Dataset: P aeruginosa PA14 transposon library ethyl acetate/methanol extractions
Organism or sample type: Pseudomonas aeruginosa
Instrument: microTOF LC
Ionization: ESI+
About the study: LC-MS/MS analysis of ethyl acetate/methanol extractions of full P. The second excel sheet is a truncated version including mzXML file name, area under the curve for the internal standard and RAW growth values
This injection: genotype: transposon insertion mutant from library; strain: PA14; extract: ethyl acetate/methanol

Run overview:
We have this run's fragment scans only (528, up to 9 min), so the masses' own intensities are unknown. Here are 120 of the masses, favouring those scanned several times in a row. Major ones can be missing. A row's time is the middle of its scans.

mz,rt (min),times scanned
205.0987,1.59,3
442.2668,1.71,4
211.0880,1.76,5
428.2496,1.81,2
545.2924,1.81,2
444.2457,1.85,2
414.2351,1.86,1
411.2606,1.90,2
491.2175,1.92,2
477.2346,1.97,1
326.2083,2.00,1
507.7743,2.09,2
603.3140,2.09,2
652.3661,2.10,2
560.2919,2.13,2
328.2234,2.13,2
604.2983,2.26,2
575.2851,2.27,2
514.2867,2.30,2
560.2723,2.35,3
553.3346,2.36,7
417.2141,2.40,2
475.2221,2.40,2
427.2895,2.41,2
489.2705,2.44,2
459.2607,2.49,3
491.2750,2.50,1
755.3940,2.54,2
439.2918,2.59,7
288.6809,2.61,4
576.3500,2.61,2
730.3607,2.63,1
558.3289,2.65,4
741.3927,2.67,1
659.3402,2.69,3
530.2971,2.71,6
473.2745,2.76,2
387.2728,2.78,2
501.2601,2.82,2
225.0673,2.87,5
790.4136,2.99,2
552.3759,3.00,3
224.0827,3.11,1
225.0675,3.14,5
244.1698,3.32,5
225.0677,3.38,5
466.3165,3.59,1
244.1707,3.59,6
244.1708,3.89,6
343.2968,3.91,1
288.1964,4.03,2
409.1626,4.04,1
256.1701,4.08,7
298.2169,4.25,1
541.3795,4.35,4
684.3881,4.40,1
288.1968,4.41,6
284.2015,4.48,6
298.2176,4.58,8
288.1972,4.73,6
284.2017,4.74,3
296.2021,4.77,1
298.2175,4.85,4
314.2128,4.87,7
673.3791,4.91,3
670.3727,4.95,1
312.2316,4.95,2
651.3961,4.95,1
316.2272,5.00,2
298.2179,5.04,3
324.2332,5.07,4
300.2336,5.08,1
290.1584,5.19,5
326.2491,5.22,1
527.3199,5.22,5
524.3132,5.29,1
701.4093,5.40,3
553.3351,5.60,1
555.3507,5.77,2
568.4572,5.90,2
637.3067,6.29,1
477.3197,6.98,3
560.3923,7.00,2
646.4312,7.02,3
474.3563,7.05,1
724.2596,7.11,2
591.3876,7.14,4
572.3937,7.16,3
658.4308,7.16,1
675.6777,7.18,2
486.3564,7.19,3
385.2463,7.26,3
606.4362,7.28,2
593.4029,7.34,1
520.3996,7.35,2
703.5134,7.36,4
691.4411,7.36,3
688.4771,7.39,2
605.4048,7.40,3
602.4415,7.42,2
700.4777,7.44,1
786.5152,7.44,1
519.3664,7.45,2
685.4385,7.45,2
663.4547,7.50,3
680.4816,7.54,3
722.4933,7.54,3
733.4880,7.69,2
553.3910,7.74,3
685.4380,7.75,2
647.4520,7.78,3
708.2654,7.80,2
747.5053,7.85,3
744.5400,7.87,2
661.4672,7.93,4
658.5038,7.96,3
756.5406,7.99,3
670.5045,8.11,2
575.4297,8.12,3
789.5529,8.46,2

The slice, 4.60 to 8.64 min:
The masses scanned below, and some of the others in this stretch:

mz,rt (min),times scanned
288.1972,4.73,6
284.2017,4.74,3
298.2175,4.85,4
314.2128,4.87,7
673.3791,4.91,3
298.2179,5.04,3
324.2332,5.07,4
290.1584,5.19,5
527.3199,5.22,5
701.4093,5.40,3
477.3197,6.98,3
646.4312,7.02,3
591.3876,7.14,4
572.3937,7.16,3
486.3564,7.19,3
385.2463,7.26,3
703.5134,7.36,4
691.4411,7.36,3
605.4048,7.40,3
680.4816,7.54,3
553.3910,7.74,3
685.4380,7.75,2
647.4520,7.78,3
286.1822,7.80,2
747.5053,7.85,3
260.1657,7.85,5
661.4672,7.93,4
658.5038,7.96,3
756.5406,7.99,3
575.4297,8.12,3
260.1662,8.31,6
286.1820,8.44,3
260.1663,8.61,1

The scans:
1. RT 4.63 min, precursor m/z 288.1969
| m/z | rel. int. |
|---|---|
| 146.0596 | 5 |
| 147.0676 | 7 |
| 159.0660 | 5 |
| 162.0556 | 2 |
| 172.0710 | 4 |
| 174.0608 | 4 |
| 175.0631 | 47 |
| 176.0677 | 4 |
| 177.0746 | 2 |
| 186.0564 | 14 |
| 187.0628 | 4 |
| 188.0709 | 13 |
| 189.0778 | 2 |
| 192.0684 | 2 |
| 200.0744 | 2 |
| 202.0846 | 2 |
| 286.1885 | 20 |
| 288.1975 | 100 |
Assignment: Composition C18H26NO2+; not identified further. Likely class: Quinolines and derivatives.

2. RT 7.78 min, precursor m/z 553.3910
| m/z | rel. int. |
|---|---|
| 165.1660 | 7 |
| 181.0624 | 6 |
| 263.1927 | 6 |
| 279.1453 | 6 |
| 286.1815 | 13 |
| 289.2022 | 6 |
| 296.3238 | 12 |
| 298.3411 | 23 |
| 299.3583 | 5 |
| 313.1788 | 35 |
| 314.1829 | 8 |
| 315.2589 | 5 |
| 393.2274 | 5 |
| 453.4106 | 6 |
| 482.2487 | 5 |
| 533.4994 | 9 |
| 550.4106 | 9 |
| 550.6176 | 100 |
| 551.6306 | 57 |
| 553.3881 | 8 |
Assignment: Ion formula probably C30H58NaO5S+. A better scan would help confirm this. Some main peaks are unassigned, so the spectrum may be mixed.

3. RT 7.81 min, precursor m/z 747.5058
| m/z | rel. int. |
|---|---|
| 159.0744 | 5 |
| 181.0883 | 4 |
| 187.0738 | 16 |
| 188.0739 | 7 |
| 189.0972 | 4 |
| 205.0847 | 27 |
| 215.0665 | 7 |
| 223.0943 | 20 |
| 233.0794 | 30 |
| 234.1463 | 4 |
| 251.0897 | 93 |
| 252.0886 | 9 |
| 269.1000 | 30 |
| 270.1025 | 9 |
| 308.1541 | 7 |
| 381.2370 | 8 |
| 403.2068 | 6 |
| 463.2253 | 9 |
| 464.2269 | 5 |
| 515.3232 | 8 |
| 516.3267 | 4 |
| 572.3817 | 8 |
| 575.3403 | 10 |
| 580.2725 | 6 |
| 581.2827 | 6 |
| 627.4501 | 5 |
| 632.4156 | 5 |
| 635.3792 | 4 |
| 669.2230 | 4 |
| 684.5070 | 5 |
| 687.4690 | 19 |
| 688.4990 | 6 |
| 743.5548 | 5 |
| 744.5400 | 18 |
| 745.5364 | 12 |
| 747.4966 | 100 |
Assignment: Ion formula probably C43H71O10+. A better scan would help confirm this.

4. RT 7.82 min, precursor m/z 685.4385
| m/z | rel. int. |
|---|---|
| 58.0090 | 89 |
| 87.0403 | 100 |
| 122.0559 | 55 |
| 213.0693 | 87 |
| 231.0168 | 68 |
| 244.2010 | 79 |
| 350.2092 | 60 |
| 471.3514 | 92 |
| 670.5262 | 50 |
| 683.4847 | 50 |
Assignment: Composition C42H63NaO4P+; not identified further. Another ion of the same compound would help confirm this.

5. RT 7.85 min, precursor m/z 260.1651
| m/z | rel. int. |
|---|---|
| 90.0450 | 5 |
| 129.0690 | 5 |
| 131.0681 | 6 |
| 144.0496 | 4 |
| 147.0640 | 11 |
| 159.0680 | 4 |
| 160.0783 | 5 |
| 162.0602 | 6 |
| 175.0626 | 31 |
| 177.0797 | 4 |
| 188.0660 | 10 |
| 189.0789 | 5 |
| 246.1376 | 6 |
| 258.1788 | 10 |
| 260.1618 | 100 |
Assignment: [M+H]+ of C16H21NO2; probably 2-heptyl-3-hydroxy-4(1H)-Quinolone, CCCCCCCc1nc2ccccc2c(O)c1O or a near isomer.

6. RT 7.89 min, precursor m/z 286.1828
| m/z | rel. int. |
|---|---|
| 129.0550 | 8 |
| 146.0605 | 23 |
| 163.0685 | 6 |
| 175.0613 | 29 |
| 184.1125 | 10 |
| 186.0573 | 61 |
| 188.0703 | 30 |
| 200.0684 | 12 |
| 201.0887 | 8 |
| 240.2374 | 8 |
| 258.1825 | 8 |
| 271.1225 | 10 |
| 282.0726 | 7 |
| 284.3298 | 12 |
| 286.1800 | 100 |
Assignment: Likely formula C18H23NO2 ([M+H]+, ion C18H24NO2+). Likely class: Quinolines and derivatives.
Candidates for C18H23NO2 [M+H]+, with the chance of each: 1-hydroxy-2-(non-1-en-1-yl)quinolin-4-one, CCCCCCCC=Cc1cc(=O)c2ccccc2n1O 0.25 | CCCCCCCC=Cc1[nH]c2ccccc2c(=O)c1O (in silico) 0.09 | other 0.66

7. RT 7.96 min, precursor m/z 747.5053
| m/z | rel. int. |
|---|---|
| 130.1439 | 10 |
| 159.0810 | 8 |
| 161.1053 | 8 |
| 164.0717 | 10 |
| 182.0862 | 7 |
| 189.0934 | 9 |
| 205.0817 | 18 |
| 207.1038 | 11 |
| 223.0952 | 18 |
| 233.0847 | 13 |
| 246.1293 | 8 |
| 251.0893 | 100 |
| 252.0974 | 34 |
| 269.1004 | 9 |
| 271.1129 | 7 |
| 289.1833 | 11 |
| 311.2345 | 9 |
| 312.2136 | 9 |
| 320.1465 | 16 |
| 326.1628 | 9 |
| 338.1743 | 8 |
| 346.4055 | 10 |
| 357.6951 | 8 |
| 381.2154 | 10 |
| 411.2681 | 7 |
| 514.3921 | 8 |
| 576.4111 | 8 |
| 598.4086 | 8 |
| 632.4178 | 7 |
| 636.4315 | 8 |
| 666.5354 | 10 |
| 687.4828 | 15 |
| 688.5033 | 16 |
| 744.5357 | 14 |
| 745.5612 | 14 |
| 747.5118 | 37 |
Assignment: Neutral losses: C2H4O2 to 687.4828. Ion formula probably C43H71O10+. A better scan would help confirm this.

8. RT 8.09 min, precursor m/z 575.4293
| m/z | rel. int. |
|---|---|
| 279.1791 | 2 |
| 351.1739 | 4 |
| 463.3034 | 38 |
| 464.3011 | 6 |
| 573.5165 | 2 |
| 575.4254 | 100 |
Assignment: Likely formula C33H60O6 ([M+Na]+, ion C33H60NaO6+).
Candidates for C33H60O6 [M+Na]+, with the chance of each: tris(2-ethylhexyl) cyclohexane-1,2,4-tricarboxylate, CCCCC(CC)COC(=O)C1CCC(C(=O)OCC(CC)CCCC)C(C(=O)OCC(CC)CCCC)C1 0.30 | tris(2-ethylhexyl) cyclohexane-1,3,5-tricarboxylate, CCCCC(CC)COC(=O)C1CC(C(=O)OCC(CC)CCCC)CC(C(=O)OCC(CC)CCCC)C1 0.10 | tris(2-ethylhexyl) cyclohexane-1,2,3-tricarboxylate, CCCCC(CC)COC(=O)C1CCCC(C(=O)OCC(CC)CCCC)C1C(=O)OCC(CC)CCCC 0.04 | tris(6-methylheptyl) cyclohexane-1,2,4-tricarboxylate, CC(C)CCCCCOC(=O)C1CCC(C(=O)OCCCCCC(C)C)C(C(=O)OCCCCCC(C)C)C1 0.03 | other 0.53

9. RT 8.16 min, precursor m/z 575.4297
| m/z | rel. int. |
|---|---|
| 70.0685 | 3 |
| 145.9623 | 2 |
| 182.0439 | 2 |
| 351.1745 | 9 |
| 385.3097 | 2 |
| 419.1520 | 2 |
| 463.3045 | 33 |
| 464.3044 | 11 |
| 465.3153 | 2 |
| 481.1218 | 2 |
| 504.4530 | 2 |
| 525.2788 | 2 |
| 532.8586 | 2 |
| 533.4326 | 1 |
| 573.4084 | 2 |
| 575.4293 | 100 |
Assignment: Likely formula C33H60O6 ([M+Na]+, ion C33H60NaO6+).
Candidates for C33H60O6 [M+Na]+, with the chance of each: tris(2-ethylhexyl) cyclohexane-1,2,4-tricarboxylate, CCCCC(CC)COC(=O)C1CCC(C(=O)OCC(CC)CCCC)C(C(=O)OCC(CC)CCCC)C1 0.30 | tris(2-ethylhexyl) cyclohexane-1,3,5-tricarboxylate, CCCCC(CC)COC(=O)C1CC(C(=O)OCC(CC)CCCC)CC(C(=O)OCC(CC)CCCC)C1 0.10 | tris(2-ethylhexyl) cyclohexane-1,2,3-tricarboxylate, CCCCC(CC)COC(=O)C1CCCC(C(=O)OCC(CC)CCCC)C1C(=O)OCC(CC)CCCC 0.04 | tris(6-methylheptyl) cyclohexane-1,2,4-tricarboxylate, CC(C)CCCCCOC(=O)C1CCC(C(=O)OCCCCCC(C)C)C(C(=O)OCCCCCC(C)C)C1 0.03 | other 0.53

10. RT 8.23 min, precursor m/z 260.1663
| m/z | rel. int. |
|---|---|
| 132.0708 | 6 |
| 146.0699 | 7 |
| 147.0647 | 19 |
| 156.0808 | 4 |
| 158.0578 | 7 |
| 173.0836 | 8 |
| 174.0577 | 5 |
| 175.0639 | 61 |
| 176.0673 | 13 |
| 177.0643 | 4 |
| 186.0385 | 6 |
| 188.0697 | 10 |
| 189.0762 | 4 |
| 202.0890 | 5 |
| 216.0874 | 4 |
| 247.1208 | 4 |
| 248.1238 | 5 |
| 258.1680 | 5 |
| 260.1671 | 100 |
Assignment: [M+H]+ of C16H21NO2; best candidate, uncertain: 2-heptyl-3-hydroxy-4(1H)-Quinolone, CCCCCCCc1nc2ccccc2c(O)c1O.
Candidates for C16H21NO2 [M+H]+, with the chance of each: 2-heptyl-3-hydroxy-4(1H)-Quinolone, CCCCCCCc1nc2ccccc2c(O)c1O 0.67 | other 0.33

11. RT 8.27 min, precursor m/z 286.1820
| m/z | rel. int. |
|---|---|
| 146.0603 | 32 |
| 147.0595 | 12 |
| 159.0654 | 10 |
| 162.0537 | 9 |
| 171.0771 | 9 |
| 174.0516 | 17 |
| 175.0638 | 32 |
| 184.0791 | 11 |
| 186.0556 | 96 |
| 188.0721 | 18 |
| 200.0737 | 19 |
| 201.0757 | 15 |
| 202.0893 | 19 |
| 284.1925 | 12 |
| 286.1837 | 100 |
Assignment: Reads as calcium adduct ion (CaC15H29NNa+).

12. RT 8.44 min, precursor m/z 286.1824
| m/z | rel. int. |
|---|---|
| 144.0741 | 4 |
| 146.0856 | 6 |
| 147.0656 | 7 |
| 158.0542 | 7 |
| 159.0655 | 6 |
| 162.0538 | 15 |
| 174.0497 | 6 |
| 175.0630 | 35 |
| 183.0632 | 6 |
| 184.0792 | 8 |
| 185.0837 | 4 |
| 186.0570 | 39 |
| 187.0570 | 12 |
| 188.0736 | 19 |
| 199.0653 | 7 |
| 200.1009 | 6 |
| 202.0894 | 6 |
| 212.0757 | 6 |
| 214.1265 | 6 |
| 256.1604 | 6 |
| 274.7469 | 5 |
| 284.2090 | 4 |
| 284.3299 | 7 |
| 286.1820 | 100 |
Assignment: Ion formula probably C18H24NO2+. A better scan would help confirm this.

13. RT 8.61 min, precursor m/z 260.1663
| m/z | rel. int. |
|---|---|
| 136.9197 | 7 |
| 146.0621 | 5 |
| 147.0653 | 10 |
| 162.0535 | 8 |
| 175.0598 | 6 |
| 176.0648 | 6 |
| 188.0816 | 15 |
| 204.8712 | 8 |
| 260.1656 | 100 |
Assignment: [M+H]+ of C16H21NO2, probably 2-heptyl-3-hydroxy-4(1H)-Quinolone, CCCCCCCc1nc2ccccc2c(O)c1O.

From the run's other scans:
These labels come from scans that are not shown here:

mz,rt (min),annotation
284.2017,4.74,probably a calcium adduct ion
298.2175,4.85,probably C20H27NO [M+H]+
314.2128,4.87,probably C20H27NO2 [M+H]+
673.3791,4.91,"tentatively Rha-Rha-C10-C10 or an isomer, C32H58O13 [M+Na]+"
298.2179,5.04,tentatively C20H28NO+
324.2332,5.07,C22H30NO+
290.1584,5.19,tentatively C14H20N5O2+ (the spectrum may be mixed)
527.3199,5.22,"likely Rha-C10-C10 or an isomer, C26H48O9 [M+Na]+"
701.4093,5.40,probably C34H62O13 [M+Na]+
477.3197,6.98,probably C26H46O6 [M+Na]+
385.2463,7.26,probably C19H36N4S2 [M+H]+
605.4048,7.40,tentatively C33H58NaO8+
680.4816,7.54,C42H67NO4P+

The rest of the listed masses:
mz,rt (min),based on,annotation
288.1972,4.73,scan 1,C18H26NO2+
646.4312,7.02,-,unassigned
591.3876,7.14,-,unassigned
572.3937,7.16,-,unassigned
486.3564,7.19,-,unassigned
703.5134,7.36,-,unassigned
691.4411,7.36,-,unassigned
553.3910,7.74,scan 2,tentatively C30H58NaO5S+ (the spectrum may be mixed)
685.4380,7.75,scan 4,probably C42H63NaO4P+
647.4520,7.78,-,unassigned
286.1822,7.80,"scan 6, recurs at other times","probably C18H23NO2 [M+H]+ (perhaps background, or a peak's tail)"
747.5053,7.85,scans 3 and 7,tentatively C43H71O10+
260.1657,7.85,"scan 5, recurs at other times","likely 2-heptyl-3-hydroxy-4(1H)-Quinolone or an isomer, C16H21NO2 [M+H]+ (perhaps background, or a peak's tail)"
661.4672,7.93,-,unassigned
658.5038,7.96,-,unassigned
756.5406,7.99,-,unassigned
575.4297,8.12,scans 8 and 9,probably C33H60O6 [M+Na]+
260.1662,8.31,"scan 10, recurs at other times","tentatively 2-heptyl-3-hydroxy-4(1H)-Quinolone, C16H21NO2 [M+H]+ (perhaps background, or a peak's tail)"
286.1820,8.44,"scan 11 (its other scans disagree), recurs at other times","probably a calcium adduct ion (perhaps background, or a peak's tail)"
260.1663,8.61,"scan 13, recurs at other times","likely 2-heptyl-3-hydroxy-4(1H)-Quinolone, C16H21NO2 [M+H]+ (perhaps background, or a peak's tail)"